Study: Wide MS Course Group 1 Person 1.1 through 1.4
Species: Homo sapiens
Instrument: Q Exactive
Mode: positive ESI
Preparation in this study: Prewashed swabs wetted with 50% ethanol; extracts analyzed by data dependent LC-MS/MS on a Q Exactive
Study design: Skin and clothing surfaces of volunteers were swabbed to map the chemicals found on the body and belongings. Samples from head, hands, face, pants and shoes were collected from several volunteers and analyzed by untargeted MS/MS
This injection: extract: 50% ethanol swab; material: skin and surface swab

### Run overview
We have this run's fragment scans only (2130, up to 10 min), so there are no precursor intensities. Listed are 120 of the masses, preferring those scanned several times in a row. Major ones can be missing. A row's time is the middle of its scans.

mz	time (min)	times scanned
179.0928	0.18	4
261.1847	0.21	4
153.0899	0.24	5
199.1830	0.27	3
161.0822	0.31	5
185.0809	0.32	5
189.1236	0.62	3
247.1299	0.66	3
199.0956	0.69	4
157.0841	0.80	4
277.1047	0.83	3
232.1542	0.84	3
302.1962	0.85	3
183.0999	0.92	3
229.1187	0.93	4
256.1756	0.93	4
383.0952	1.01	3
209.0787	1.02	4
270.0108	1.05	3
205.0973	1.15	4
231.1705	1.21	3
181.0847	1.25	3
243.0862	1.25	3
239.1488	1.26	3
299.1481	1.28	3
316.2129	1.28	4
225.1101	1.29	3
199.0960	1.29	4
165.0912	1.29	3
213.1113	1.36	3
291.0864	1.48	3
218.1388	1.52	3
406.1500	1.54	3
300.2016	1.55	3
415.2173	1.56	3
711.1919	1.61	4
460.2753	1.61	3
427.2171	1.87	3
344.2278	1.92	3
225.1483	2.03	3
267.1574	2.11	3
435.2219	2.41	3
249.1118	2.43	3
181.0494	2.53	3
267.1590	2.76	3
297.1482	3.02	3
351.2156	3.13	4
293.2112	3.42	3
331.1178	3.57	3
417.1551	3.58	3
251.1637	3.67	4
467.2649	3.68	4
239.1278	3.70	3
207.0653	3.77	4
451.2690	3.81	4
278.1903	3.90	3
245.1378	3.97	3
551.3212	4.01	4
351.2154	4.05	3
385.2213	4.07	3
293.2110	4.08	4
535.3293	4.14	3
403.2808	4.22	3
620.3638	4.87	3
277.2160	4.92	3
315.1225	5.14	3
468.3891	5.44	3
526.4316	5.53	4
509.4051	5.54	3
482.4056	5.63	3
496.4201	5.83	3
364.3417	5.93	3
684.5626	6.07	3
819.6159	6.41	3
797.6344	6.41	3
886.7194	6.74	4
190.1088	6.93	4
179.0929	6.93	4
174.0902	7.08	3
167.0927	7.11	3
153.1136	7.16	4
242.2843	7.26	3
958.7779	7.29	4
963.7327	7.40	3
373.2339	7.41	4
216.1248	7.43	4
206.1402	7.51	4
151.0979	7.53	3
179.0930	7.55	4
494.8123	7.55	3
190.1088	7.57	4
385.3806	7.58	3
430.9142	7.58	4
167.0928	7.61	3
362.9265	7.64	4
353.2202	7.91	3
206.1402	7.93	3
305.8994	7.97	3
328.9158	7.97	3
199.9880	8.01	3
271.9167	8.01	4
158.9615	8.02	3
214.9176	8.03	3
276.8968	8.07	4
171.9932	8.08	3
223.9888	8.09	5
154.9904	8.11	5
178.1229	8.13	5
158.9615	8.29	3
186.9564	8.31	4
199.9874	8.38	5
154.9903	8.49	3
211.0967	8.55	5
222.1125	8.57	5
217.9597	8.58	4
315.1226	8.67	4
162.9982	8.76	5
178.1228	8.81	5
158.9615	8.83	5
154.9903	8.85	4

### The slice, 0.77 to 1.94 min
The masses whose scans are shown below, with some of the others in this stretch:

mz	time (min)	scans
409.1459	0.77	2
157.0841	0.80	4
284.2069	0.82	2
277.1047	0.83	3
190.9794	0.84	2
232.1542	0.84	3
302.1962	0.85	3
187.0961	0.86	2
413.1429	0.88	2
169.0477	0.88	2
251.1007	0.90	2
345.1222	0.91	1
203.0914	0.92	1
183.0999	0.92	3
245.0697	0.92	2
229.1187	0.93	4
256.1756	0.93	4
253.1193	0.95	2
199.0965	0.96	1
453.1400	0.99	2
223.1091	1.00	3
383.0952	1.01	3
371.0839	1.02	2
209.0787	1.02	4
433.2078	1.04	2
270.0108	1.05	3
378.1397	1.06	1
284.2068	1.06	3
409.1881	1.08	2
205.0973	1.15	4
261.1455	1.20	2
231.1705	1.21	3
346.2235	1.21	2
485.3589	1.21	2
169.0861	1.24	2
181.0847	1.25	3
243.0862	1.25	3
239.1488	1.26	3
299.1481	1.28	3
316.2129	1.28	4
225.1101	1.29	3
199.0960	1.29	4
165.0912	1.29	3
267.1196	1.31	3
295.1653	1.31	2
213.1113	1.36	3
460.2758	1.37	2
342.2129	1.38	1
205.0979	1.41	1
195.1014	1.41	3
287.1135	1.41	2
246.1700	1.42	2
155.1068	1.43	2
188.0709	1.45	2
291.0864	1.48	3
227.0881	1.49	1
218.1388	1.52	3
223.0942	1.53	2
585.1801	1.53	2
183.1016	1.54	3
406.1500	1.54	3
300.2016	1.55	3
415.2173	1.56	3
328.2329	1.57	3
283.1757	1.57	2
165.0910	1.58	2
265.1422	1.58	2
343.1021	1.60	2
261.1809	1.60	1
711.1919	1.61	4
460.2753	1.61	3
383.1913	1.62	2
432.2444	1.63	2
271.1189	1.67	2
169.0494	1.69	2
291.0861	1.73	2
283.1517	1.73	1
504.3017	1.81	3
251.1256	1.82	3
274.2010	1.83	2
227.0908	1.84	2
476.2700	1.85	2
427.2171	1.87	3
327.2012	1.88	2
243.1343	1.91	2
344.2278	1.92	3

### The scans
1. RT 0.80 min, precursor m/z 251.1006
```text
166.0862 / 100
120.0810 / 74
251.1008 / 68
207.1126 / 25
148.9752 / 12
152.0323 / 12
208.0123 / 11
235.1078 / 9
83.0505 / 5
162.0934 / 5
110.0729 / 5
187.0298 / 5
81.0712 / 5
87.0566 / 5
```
[M+Na]+ of C10H16N2O4; a weak lead is Pyroglutamylvaline, CC(C)C(NC(=O)C1CCC(=O)N1)C(=O)O or something close to it. Estimated probability 0.57. Class: Carboxylic acids and derivatives. Another ion of the same compound would help confirm this.
Peak assignments:
- 251.1008 = C10H16N2NaO4+ precursor
- 166.0862 = C9H12NO2+ loss of CH4NNaO2
- 152.0323 = C5H7NNaO3+ loss of C5H9NO
- 120.0810 = C8H10N+

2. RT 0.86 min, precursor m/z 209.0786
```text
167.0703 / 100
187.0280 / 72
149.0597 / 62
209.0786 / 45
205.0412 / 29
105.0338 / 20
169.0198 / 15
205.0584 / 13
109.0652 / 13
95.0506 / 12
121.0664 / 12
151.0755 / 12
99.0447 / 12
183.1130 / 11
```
C9H14NaO4+; most likely C9H14O4 as [M+Na]+. No structure assigned. Another ion of the same compound would help confirm this. Estimated probability 0.89.
Peak assignments:
- 209.0786 = C9H14NaO4+ precursor
- 167.0703 = C9H11O3+
- 151.0755 = C9H11O2+
- 149.0597 = C9H9O2+
- 109.0652 = C7H9O+
- 105.0338 = C7H5O+
- 99.0447 = C5H7O2+

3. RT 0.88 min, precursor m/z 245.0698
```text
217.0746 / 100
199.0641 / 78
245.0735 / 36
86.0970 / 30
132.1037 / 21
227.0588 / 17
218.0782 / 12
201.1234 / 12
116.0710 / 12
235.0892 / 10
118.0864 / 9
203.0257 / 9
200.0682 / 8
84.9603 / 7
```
Reads as metal adduct ion. A better scan would help confirm this. Estimated probability 0.83.

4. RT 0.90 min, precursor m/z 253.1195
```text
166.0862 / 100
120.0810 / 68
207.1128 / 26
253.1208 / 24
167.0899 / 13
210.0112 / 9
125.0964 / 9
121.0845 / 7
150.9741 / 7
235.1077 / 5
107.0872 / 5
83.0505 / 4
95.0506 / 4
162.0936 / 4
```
[M+H]+ of C12H16N2O4; a weak lead is Ser-phe, NC(CO)C(=O)NC(Cc1ccccc1)C(=O)O or something close to it. Estimated probability 0.59. Class: Carboxylic acids and derivatives. A better scan would help confirm this.
Peak assignments:
- 253.1208 = C12H17N2O4+ precursor
- 235.1077 = C12H15N2O3+ loss of H2O
- 207.1128 = C11H15N2O2+ loss of CH2O2
- 166.0862 = C9H12NO2+ loss of C3H5NO2
- 125.0964 = C8H13O+
- 120.0810 = C8H10N+

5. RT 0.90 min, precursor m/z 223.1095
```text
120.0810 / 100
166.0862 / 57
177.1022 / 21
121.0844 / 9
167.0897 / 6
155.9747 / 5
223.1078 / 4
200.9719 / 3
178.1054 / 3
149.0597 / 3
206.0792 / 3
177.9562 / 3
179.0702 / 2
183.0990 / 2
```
[M+H]+ of C11H14N2O3; a weak lead is Glycyl-phenylalanine, NCC(=O)NC(Cc1ccccc1)C(=O)O or something close to it. Estimated probability 0.52.
Possible structures for C11H14N2O3 [M+H]+ (probability):
- 11% Glycyl-phenylalanine, NCC(=O)NC(Cc1ccccc1)C(=O)O
- 89% something else
Peak assignments:
- 223.1078 = C11H15N2O3+ precursor
- 177.1022 = C10H13N2O+ loss of CH2O2
- 166.0862 = C9H12NO2+ loss of C2H3NO
- 120.0810 = C8H10N+

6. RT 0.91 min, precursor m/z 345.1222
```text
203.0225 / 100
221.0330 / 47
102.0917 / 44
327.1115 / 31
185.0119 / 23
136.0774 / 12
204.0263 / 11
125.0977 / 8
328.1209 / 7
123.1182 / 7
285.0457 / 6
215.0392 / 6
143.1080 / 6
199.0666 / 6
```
Neutral losses: H2O to 327.1115. By mass alone: 102.0917 C5H12NO+. Tentative formulas, best first: C14H22N2O6P+, score 0.09.

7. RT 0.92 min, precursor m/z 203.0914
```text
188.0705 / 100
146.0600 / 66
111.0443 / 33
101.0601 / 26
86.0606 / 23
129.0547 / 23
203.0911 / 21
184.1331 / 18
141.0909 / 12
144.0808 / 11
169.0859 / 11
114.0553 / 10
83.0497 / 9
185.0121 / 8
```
Best ion formula, uncertain: C9H15O5+. Some main peaks are unassigned, so the spectrum may be mixed.

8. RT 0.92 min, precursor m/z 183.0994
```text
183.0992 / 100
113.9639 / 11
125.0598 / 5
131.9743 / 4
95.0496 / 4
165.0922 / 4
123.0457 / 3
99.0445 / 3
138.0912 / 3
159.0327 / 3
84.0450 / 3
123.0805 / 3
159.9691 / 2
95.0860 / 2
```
By mass alone: 125.0598 C7H9O2+.

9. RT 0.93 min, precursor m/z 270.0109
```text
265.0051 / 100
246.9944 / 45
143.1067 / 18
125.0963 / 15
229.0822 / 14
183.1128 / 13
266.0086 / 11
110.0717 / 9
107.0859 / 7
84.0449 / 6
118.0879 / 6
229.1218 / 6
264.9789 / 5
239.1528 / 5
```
Not annotated.

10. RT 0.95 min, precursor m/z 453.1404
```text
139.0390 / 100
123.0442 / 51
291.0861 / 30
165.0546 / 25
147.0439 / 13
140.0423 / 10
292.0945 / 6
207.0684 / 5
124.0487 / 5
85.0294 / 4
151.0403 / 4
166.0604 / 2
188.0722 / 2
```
[M+H]+ of C21H24O11; a weak lead is Catechin 7-O-glucopyranoside, OCC1OC(Oc2cc(O)c3c(c2)OC(c2ccc(O)c(O)c2)C(O)C3)C(O)C(O)C1O or something close to it. Estimated probability 0.50. Class: Flavonoids.
Peak assignments:
- 291.0861 = C15H15O6+
- 165.0546 = C9H9O3+
- 147.0439 = C9H7O2+
- 139.0390 = C7H7O3+
- 123.0442 = C7H7O2+
- 85.0294 = C4H5O2+

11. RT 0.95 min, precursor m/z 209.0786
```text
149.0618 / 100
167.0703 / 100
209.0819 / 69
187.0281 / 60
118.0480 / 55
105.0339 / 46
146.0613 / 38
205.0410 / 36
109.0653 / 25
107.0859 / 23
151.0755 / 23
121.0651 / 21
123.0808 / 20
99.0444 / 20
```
By mass alone: 123.0808 C8H11O+, 109.0653 C7H9O+, 107.0859 C8H11+, 99.0444 C5H7O2+.

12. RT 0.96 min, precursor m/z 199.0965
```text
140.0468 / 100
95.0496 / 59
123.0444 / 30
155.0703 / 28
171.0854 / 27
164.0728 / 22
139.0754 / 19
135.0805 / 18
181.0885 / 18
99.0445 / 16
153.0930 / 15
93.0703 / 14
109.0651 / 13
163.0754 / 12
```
C10H15O4+; most likely C10H14O4 as [M+H]+. No structure assigned. A better scan would help confirm this. Estimated probability 0.88.
Peak assignments:
- 163.0754 = C10H11O2+ loss of 2 H2O
- 155.0703 = C8H11O3+ loss of C2H4O
- 140.0468 = C7H8O3+•
- 139.0754 = C8H11O2+ loss of C2H4O2
- 135.0805 = C9H11O+ loss of CH2O2 + H2O
- 123.0444 = C7H7O2+ loss of C3H8O2
- 109.0651 = C7H9O+ loss of C3H6O3
- 99.0445 = C5H7O2+
- 95.0496 = C6H7O+
- 93.0703 = C7H9+

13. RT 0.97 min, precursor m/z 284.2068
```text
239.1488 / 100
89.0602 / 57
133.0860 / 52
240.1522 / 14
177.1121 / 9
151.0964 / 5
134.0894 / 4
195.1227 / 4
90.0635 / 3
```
[M+NH4]+ of C12H26O6; best candidate, uncertain: 3,6,9,12,15-Pentaoxaheptadecan-1-ol, CCOCCOCCOCCOCCOCCO. Estimated probability 0.55. Class: Organooxygen compounds.
Possible structures for C12H26O6 [M+NH4]+ (probability):
- 55% 3,6,9,12,15-Pentaoxaheptadecan-1-ol, CCOCCOCCOCCOCCOCCO
- 45% something else
Peak assignments:
- 239.1488 = C10H23O6+ loss of C2H7N
- 151.0964 = C6H15O4+
- 133.0860 = C6H13O3+
- 89.0602 = C4H9O2+

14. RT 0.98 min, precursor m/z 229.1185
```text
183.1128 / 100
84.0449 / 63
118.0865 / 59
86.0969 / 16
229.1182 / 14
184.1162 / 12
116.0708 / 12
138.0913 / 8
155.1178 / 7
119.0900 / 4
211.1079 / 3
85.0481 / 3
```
Appears at about the same time as scan 1, and together they fit one molecule, C10H16N2O4, as [M+Na]+ there and [M+H]+ here. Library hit: Pyroglutamylvaline; C10H16N2O4; [M+H]+; CC(C)C(NC(=O)C1CCC(=O)N1)C(=O)O. Compound class: Organic acids and derivatives > Carboxylic acids and derivatives.
Peak assignments:
- 229.1182 = C10H17N2O4+ precursor
- 211.1079 = C10H15N2O3+ loss of H2O
- 183.1128 = C9H15N2O2+ loss of CH2O2
- 155.1178 = C8H15N2O+ loss of C2H2O3
- 138.0913 = C8H12NO+ loss of C2H5NO3
- 118.0865 = C5H12NO2+
- 116.0708 = C5H10NO2+
- 86.0969 = C5H12N+
- 84.0449 = C4H6NO+ (*C1CCC(=O)N1)

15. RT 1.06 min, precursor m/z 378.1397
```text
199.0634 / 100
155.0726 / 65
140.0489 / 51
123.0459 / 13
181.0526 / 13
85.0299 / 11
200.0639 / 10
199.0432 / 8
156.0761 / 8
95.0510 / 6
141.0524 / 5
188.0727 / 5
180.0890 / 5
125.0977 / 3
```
Ion formula C15H24NO10+; adduct and structure open. Estimated probability 0.97. Class: Tannins. A better scan would help confirm this.
Peak assignments:
- 199.0634 = C12H9NO2+•
- 181.0526 = C12H7NO+•
- 155.0726 = C11H9N+•

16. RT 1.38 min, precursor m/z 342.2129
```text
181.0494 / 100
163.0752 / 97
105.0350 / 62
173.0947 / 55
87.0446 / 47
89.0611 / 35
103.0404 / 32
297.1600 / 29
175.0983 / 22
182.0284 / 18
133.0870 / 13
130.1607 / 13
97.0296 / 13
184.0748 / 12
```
C14H32NO8+; most likely C14H28O8 as [M+NH4]+. No structure assigned. A better scan would help confirm this. Estimated probability 0.79.
Peak assignments:
- 181.0494 = C9H9O4+
- 163.0752 = C10H11O2+
- 133.0870 = C6H13O3+
- 97.0296 = C5H5O2+
- 87.0446 = C4H7O2+

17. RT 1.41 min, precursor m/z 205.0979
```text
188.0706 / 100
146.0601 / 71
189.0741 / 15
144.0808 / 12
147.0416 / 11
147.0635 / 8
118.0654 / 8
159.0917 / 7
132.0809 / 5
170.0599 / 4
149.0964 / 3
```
[M+H]+ of Tryptophan (C11H12N2O2); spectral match. NC(Cc1c[nH]c2ccccc12)C(=O)O Could also be O=C(O)CNCc1c[nH]c2ccccc12. Compound class: Indoles and derivatives.
Peak assignments:
- 188.0706 = C11H10NO2+ loss of NH3
- 170.0599 = C11H8NO+ loss of H2O + NH3
- 159.0917 = C10H11N2+ loss of CH2O2
- 146.0601 = C9H8NO+ loss of C2H5NO
- 144.0808 = C10H10N+ loss of CH3NO2
- 132.0809 = C9H10N+ loss of C2H3NO2
- 118.0654 = C8H8N+ loss of C3H5NO2

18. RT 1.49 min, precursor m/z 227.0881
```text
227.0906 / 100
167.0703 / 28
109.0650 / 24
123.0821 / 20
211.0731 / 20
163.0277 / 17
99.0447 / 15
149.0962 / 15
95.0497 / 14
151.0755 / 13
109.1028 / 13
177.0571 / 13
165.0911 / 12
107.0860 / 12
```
By mass alone: 99.0447 C5H7O2+.

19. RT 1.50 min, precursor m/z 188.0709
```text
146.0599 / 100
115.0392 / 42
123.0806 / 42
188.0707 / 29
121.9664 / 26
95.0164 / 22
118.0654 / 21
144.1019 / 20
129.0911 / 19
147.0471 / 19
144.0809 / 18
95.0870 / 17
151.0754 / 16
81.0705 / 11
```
Comes out with scan 17, and the two masses fit one molecule, C11H12N2O2, as [M+H]+ there and [M+H-NH3]+ here. So this ion is probably C11H10NO2+.

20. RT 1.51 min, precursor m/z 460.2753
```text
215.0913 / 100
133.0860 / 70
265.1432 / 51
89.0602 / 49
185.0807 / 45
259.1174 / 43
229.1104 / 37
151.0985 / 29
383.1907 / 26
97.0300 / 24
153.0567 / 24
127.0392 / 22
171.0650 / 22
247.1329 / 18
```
By mass alone: 133.0860 C6H13O3+, 127.0392 C6H7O3+, 89.0602 C4H9O2+. Commonly read as 133.0860 (polyethylene glycol unit), 89.0602 (polyethylene glycol unit), though other structures fit.

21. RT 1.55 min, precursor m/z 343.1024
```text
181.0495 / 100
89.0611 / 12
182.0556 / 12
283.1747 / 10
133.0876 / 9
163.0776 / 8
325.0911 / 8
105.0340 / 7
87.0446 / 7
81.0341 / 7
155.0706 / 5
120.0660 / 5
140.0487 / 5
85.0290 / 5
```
Ion formula C15H19O9+; adduct and structure open. A better scan would help confirm this. Estimated probability 0.98.
Possible structures for C15H20O10 [M+H-H2O]+ (probability):
- 30% COc1cc(C(=O)OCC2OC(O)C(O)C(O)C2O)cc(OC)c1O
- 16% Benzoic acid + 1O, 2MeO, O-Hex, COc1cc(C(=O)OC2OC(CO)C(O)C(O)C2O)cc(OC)c1O
- 6% Glucosyringic acid, COc1cc(C(=O)O)cc(OC)c1OC1OC(CO)C(O)C(O)C1O
- 48% something else
Peak assignments:
- 325.0911 = C15H17O8+ loss of H2O
- 181.0495 = C9H9O4+
- 155.0706 = C8H11O3+
- 105.0340 = C7H5O+
- 87.0446 = C4H7O2+
- 85.0290 = C4H5O2+
- 81.0341 = C5H5O+

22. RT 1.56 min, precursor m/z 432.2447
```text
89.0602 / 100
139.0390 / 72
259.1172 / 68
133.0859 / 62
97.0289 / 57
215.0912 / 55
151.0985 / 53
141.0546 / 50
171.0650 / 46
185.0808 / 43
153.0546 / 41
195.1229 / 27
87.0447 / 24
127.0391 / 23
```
Best ion formula, uncertain: C17H38NO11+. Another ion of the same compound would help confirm this. Estimated probability 0.75.
Peak assignments:
- 215.0912 = C10H15O5+
- 195.1229 = C8H19O5+
- 185.0808 = C9H13O4+
- 171.0650 = C8H11O4+
- 153.0546 = C8H9O3+
- 151.0985 = C9H13NO+•
- 141.0546 = C7H9O3+
- 139.0390 = C7H7O3+
- 133.0859 = C6H13O3+
- 127.0391 = C6H7O3+
- 97.0289 = C5H5O2+
- 89.0602 = C4H9O2+
- 87.0447 = C4H7O2+

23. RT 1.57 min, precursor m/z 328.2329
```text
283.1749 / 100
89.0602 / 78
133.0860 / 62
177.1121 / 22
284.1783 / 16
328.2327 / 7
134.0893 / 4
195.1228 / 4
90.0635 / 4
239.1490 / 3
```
[M+NH4]+ of C14H30O7; best candidate, uncertain: CCOCCOCCOCCOCCOCCOCCO. Estimated probability 0.62. Class: Organooxygen compounds.
Possible structures for C14H30O7 [M+NH4]+ (probability):
- 62% CCOCCOCCOCCOCCOCCOCCO
- 38% something else
Peak assignments:
- 328.2327 = C14H34NO7+ precursor
- 283.1749 = C12H27O7+ loss of C2H7N
- 195.1228 = C8H19O5+
- 177.1121 = C8H17O4+
- 133.0860 = C6H13O3+
- 89.0602 = C4H9O2+

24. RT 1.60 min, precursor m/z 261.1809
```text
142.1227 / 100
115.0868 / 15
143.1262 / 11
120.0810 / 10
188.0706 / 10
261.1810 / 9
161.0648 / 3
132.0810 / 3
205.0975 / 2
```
Best ion formula, uncertain: C12H25N2O4+. Another ion of the same compound would help confirm this. Estimated probability 0.69.
Peak assignments:
- 261.1810 = C12H25N2O4+ precursor
- 142.1227 = C8H16NO+
- 120.0810 = C8H10N+
- 115.0868 = C5H11N2O+

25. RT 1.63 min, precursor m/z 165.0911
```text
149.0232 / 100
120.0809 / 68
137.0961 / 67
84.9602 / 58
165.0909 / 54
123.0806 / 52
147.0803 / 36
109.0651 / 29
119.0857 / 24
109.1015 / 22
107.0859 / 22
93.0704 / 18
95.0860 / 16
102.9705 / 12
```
Neutral losses: H2O to 147.0803, CO to 137.0961, C2H2O to 123.0806, CH2O2 to 119.0857. By mass alone: 123.0806 C8H11O+, 120.0809 C8H10N+, 119.0857 C9H11+, 109.1015 C8H13+, 109.0651 C7H9O+, 107.0859 C8H11+, 95.0860 C7H11+, 93.0704 C7H9+. Commonly read as 120.0809 (phenylalanine immonium), though other structures fit.

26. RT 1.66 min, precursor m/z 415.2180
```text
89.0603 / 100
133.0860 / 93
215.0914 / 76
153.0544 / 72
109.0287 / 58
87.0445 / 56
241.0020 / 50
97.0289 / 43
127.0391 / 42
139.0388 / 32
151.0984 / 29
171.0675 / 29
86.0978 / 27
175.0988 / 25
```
By mass alone: 133.0860 C6H13O3+, 127.0391 C6H7O3+, 109.0287 C6H5O2+, 97.0289 C5H5O2+, 89.0603 C4H9O2+, 87.0445 C4H7O2+. Commonly read as 133.0860 (polyethylene glycol unit), 89.0603 (polyethylene glycol unit), though other structures fit.

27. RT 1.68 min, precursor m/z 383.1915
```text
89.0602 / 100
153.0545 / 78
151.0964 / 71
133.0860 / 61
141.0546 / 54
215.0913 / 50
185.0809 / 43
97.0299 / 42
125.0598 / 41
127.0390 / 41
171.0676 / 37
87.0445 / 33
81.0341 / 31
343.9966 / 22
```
C16H31O10+; most likely C16H30O10 as [M+H]+. No structure assigned. Estimated probability 0.84.
Peak assignments:
- 185.0809 = C9H13O4+
- 153.0545 = C8H9O3+
- 151.0964 = C6H15O4+
- 141.0546 = C7H9O3+
- 133.0860 = C6H13O3+
- 127.0390 = C6H7O3+
- 125.0598 = C7H9O2+
- 89.0602 = C4H9O2+
- 87.0445 = C4H7O2+
- 81.0341 = C5H5O+

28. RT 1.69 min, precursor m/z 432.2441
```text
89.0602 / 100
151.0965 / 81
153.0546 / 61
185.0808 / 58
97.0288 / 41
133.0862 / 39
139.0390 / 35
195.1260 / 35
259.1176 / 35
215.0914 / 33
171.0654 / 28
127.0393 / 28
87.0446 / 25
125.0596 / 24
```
Best ion formula, uncertain: C17H38NO11+. Another ion of the same compound would help confirm this. Estimated probability 0.78.
Peak assignments:
- 215.0914 = C10H15O5+
- 195.1260 = C11H17NO2+•
- 185.0808 = C9H13O4+
- 171.0654 = C8H11O4+
- 153.0546 = C8H9O3+
- 151.0965 = C6H15O4+
- 139.0390 = C7H7O3+
- 133.0862 = C6H13O3+
- 127.0393 = C6H7O3+
- 125.0596 = C7H9O2+
- 97.0288 = C5H5O2+
- 89.0602 = C4H9O2+
- 87.0446 = C4H7O2+

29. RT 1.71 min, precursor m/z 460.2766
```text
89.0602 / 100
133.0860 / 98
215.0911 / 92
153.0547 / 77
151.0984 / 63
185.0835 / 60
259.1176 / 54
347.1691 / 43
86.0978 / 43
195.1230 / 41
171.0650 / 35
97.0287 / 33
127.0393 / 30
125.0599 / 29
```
C20H38N5O7+; most likely C20H37N5O7 as [M+H]+. No structure assigned. A better scan would help confirm this. Estimated probability 0.87.
Peak assignments:
- 347.1691 = C14H25N3O7+•
- 259.1176 = C12H19O6+
- 215.0911 = C10H15O5+
- 195.1230 = C8H19O5+
- 185.0835 = C12H11NO+•
- 171.0650 = C8H11O4+
- 153.0547 = C8H9O3+
- 151.0984 = C7H11N4+
- 133.0860 = C6H13O3+
- 127.0393 = C6H7O3+
- 125.0599 = C7H9O2+
- 97.0287 = C5H5O2+
- 89.0602 = C4H9O2+

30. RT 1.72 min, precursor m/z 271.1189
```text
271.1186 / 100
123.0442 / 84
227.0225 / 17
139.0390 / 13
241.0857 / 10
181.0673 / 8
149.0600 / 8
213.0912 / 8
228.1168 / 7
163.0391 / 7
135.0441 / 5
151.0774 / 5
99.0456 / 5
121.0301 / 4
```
By mass alone: 139.0390 C7H7O3+, 123.0442 C7H7O2+. Tentative formulas, best first: C14H15N4O2+, score 0.27.

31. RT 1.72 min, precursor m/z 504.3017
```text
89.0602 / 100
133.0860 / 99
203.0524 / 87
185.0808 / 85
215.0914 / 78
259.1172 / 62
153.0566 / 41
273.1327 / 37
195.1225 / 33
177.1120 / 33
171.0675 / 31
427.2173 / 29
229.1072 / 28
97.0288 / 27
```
Best ion formula, uncertain: C21H46NO12+. Estimated probability 0.63.
Peak assignments:
- 427.2173 = C18H35O11+
- 273.1327 = C13H21O6+
- 259.1172 = C12H19O6+
- 229.1072 = C11H17O5+
- 215.0914 = C10H15O5+
- 195.1225 = C8H19O5+
- 185.0808 = C9H13O4+
- 177.1120 = C8H17O4+
- 171.0675 = C11H9NO+•
- 153.0566 = C11H7N+•
- 133.0860 = C6H13O3+
- 97.0288 = C5H5O2+
- 89.0602 = C4H9O2+

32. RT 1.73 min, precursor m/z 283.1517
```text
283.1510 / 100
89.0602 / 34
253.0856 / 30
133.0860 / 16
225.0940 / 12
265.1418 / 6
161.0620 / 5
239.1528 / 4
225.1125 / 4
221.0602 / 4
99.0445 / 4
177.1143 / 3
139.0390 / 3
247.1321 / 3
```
Best ion formula, uncertain: C13H24NaO5+. Estimated probability 0.53.
Peak assignments:
- 283.1510 = C13H24NaO5+ precursor
- 265.1418 = C13H22NaO4+ loss of H2O
- 139.0390 = C7H7O3+
- 133.0860 = C6H13O3+
- 99.0445 = C5H7O2+
- 89.0602 = C4H9O2+

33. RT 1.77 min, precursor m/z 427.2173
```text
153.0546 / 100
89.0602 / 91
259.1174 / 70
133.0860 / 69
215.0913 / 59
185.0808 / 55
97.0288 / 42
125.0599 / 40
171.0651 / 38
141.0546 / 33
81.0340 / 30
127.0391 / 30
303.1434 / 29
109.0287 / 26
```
C18H35O11+; most likely C18H34O11 as [M+H]+. No structure assigned. Estimated probability 0.81.
Peak assignments:
- 215.0913 = C10H15O5+
- 185.0808 = C9H13O4+
- 171.0651 = C8H11O4+
- 153.0546 = C8H9O3+
- 141.0546 = C7H9O3+
- 133.0860 = C6H13O3+
- 127.0391 = C6H7O3+
- 125.0599 = C7H9O2+
- 109.0287 = C6H5O2+
- 97.0288 = C5H5O2+
- 89.0602 = C4H9O2+
- 81.0340 = C5H5O+

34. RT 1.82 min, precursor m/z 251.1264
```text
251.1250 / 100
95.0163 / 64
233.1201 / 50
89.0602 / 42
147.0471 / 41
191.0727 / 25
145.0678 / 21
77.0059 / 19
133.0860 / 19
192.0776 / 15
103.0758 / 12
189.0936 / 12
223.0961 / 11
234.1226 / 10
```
Best ion formula, uncertain: C12H20NaO4+. A better scan would help confirm this. Some main peaks are unassigned, so the spectrum may be mixed.

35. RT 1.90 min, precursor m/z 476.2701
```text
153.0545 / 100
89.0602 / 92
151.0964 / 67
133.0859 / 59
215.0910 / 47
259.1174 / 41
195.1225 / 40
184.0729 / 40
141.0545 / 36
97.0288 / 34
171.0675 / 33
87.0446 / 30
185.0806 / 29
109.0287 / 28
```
By mass alone: 133.0859 C6H13O3+, 109.0287 C6H5O2+, 97.0288 C5H5O2+, 89.0602 C4H9O2+, 87.0446 C4H7O2+. Commonly read as 133.0859 (polyethylene glycol unit), 89.0602 (polyethylene glycol unit), though other structures fit.

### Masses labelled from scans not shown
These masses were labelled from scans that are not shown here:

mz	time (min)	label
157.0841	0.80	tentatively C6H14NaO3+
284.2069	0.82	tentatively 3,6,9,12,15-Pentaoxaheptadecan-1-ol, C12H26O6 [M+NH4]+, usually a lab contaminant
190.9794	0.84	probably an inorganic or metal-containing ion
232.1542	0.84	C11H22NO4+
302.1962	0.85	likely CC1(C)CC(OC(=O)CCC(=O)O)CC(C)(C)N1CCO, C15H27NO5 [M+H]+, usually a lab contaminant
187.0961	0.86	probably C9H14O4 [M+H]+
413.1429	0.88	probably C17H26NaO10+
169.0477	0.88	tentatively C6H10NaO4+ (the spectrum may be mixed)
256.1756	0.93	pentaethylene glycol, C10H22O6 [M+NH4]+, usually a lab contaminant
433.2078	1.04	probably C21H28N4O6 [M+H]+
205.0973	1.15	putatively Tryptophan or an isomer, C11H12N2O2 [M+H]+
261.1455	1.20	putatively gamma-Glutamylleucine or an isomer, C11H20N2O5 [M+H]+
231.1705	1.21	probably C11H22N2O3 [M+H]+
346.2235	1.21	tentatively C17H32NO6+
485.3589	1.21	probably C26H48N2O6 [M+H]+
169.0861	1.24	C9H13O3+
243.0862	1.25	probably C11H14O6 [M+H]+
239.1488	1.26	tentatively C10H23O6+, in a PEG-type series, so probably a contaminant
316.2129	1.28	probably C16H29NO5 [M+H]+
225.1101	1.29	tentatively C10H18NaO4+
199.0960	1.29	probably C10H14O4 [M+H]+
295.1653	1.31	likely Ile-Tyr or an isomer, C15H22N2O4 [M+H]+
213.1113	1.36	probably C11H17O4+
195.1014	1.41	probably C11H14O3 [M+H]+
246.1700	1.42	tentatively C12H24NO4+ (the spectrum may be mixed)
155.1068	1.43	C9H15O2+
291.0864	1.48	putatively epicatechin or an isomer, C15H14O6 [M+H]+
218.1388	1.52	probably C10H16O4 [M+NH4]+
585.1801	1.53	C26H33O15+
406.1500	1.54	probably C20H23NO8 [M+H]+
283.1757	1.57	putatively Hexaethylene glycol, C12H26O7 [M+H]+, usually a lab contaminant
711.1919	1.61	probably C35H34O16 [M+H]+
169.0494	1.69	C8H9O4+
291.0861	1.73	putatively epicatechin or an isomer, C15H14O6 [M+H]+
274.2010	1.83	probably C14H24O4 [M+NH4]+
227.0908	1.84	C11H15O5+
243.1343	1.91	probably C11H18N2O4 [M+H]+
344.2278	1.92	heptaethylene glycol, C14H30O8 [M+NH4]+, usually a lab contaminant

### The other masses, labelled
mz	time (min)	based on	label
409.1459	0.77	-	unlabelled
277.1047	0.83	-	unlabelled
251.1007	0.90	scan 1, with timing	probably [M+Na]+ of the molecule that gives 229.1187 (putatively Pyroglutamylvaline)
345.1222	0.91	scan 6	unlabelled
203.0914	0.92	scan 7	tentatively C9H15O5+ (the spectrum may be mixed)
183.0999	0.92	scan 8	unlabelled
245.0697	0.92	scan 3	probably a metal adduct ion
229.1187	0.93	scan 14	putatively Pyroglutamylvaline, C10H16N2O4 [M+H]+
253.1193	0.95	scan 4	tentatively Ser-phe or an isomer, C12H16N2O4 [M+H]+
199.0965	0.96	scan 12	probably C10H14O4 [M+H]+
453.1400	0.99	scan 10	tentatively Catechin 7-O-glucopyranoside or an isomer, C21H24O11 [M+H]+
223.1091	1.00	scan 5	tentatively Glycyl-phenylalanine or an isomer, C11H14N2O3 [M+H]+
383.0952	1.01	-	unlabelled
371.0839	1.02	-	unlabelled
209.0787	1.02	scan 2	probably C9H14O4 [M+Na]+
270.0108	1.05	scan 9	unlabelled
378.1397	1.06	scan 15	probably C15H24NO10+
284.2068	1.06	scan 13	tentatively 3,6,9,12,15-Pentaoxaheptadecan-1-ol, C12H26O6 [M+NH4]+, usually a lab contaminant
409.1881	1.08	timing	probably [2M+H]+ of the molecule that gives 205.0973 (putatively Tryptophan or an isomer)
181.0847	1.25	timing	probably [M+H-H2O]+ of the molecule that gives 199.0960 (C10H14O4)
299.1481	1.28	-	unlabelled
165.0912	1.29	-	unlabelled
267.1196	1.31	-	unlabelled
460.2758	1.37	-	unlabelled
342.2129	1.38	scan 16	probably C14H28O8 [M+NH4]+
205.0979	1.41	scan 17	putatively Tryptophan or an isomer, C11H12N2O2 [M+H]+
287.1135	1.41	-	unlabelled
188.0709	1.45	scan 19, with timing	probably [M+H-NH3]+ of the molecule that gives 205.0979 (putatively Tryptophan or an isomer)
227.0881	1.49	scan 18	unlabelled
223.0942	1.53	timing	probably [M+Na]+ of the molecule that gives 218.1388 (C10H16O4)
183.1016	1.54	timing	probably [M+H-H2O]+ of the molecule that gives 218.1388 (C10H16O4)
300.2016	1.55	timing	probably [M+NH4]+ of the molecule that gives 283.1757 (putatively Hexaethylene glycol), usually a lab contaminant
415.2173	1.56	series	probably an ethoxylated polymer, in a series 44.026 Da apart in neutral mass
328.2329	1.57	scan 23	tentatively CCOCCOCCOCCOCCOCCOCCO, C14H30O7 [M+NH4]+, usually a lab contaminant
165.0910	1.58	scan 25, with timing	probably [M+H-2H2O]+ of the molecule that gives 218.1388 (C10H16O4)
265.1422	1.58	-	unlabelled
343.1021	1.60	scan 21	probably C15H19O9+
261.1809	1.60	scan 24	tentatively C12H25N2O4+
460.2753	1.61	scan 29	probably C20H37N5O7 [M+H]+
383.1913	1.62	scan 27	probably C16H30O10 [M+H]+, in a PEG-type series, so probably a contaminant
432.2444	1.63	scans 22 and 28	tentatively C17H38NO11+, in a PEG-type series, so probably a contaminant
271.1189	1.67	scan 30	unlabelled
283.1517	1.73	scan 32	tentatively C13H24NaO5+
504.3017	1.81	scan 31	tentatively C21H46NO12+, in a PEG-type series, so probably a contaminant
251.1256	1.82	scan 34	tentatively C12H20NaO4+ (the spectrum may be mixed)
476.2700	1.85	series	probably an ethoxylated polymer, in a series 44.026 Da apart in neutral mass
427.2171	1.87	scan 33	probably C18H34O11 [M+H]+, in a PEG-type series, so probably a contaminant
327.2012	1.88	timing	probably [M+H]+ of the molecule that gives 344.2278 (heptaethylene glycol), usually a lab contaminant

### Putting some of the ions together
- At 0.93 min, 2 masses probably come from one molecule, putatively Pyroglutamylvaline (C10H16N2O4): 229.1187 [M+H]+ and 251.1007 [M+Na]+.
- At 1.15 min, 2 masses probably come from one molecule, putatively Tryptophan or an isomer (C11H12N2O2): 205.0973 [M+H]+ and 409.1881 [2M+H]+.
- At 1.29 min, 2 masses probably come from one molecule, C10H14O4: 199.0960 [M+H]+ and 181.0847 [M+H-H2O]+.
- At 1.41 min, 2 masses probably come from one molecule, putatively Tryptophan or an isomer (C11H12N2O2): 205.0979 [M+H]+ and 188.0709 [M+H-NH3]+.
- At 1.52 min, 4 masses probably come from one molecule, C10H16O4: 218.1388 [M+NH4]+, 223.0942 [M+Na]+, 183.1016 [M+H-H2O]+ and 165.0910 [M+H-2H2O]+.
- At 1.57 min, 2 masses probably come from one molecule, putatively Hexaethylene glycol (C12H26O7), usually a lab contaminant: 283.1757 [M+H]+ and 300.2016 [M+NH4]+.
- At 1.92 min, 2 masses probably come from one molecule, heptaethylene glycol (C14H30O8), usually a lab contaminant: 344.2278 [M+NH4]+ and 327.2012 [M+H]+.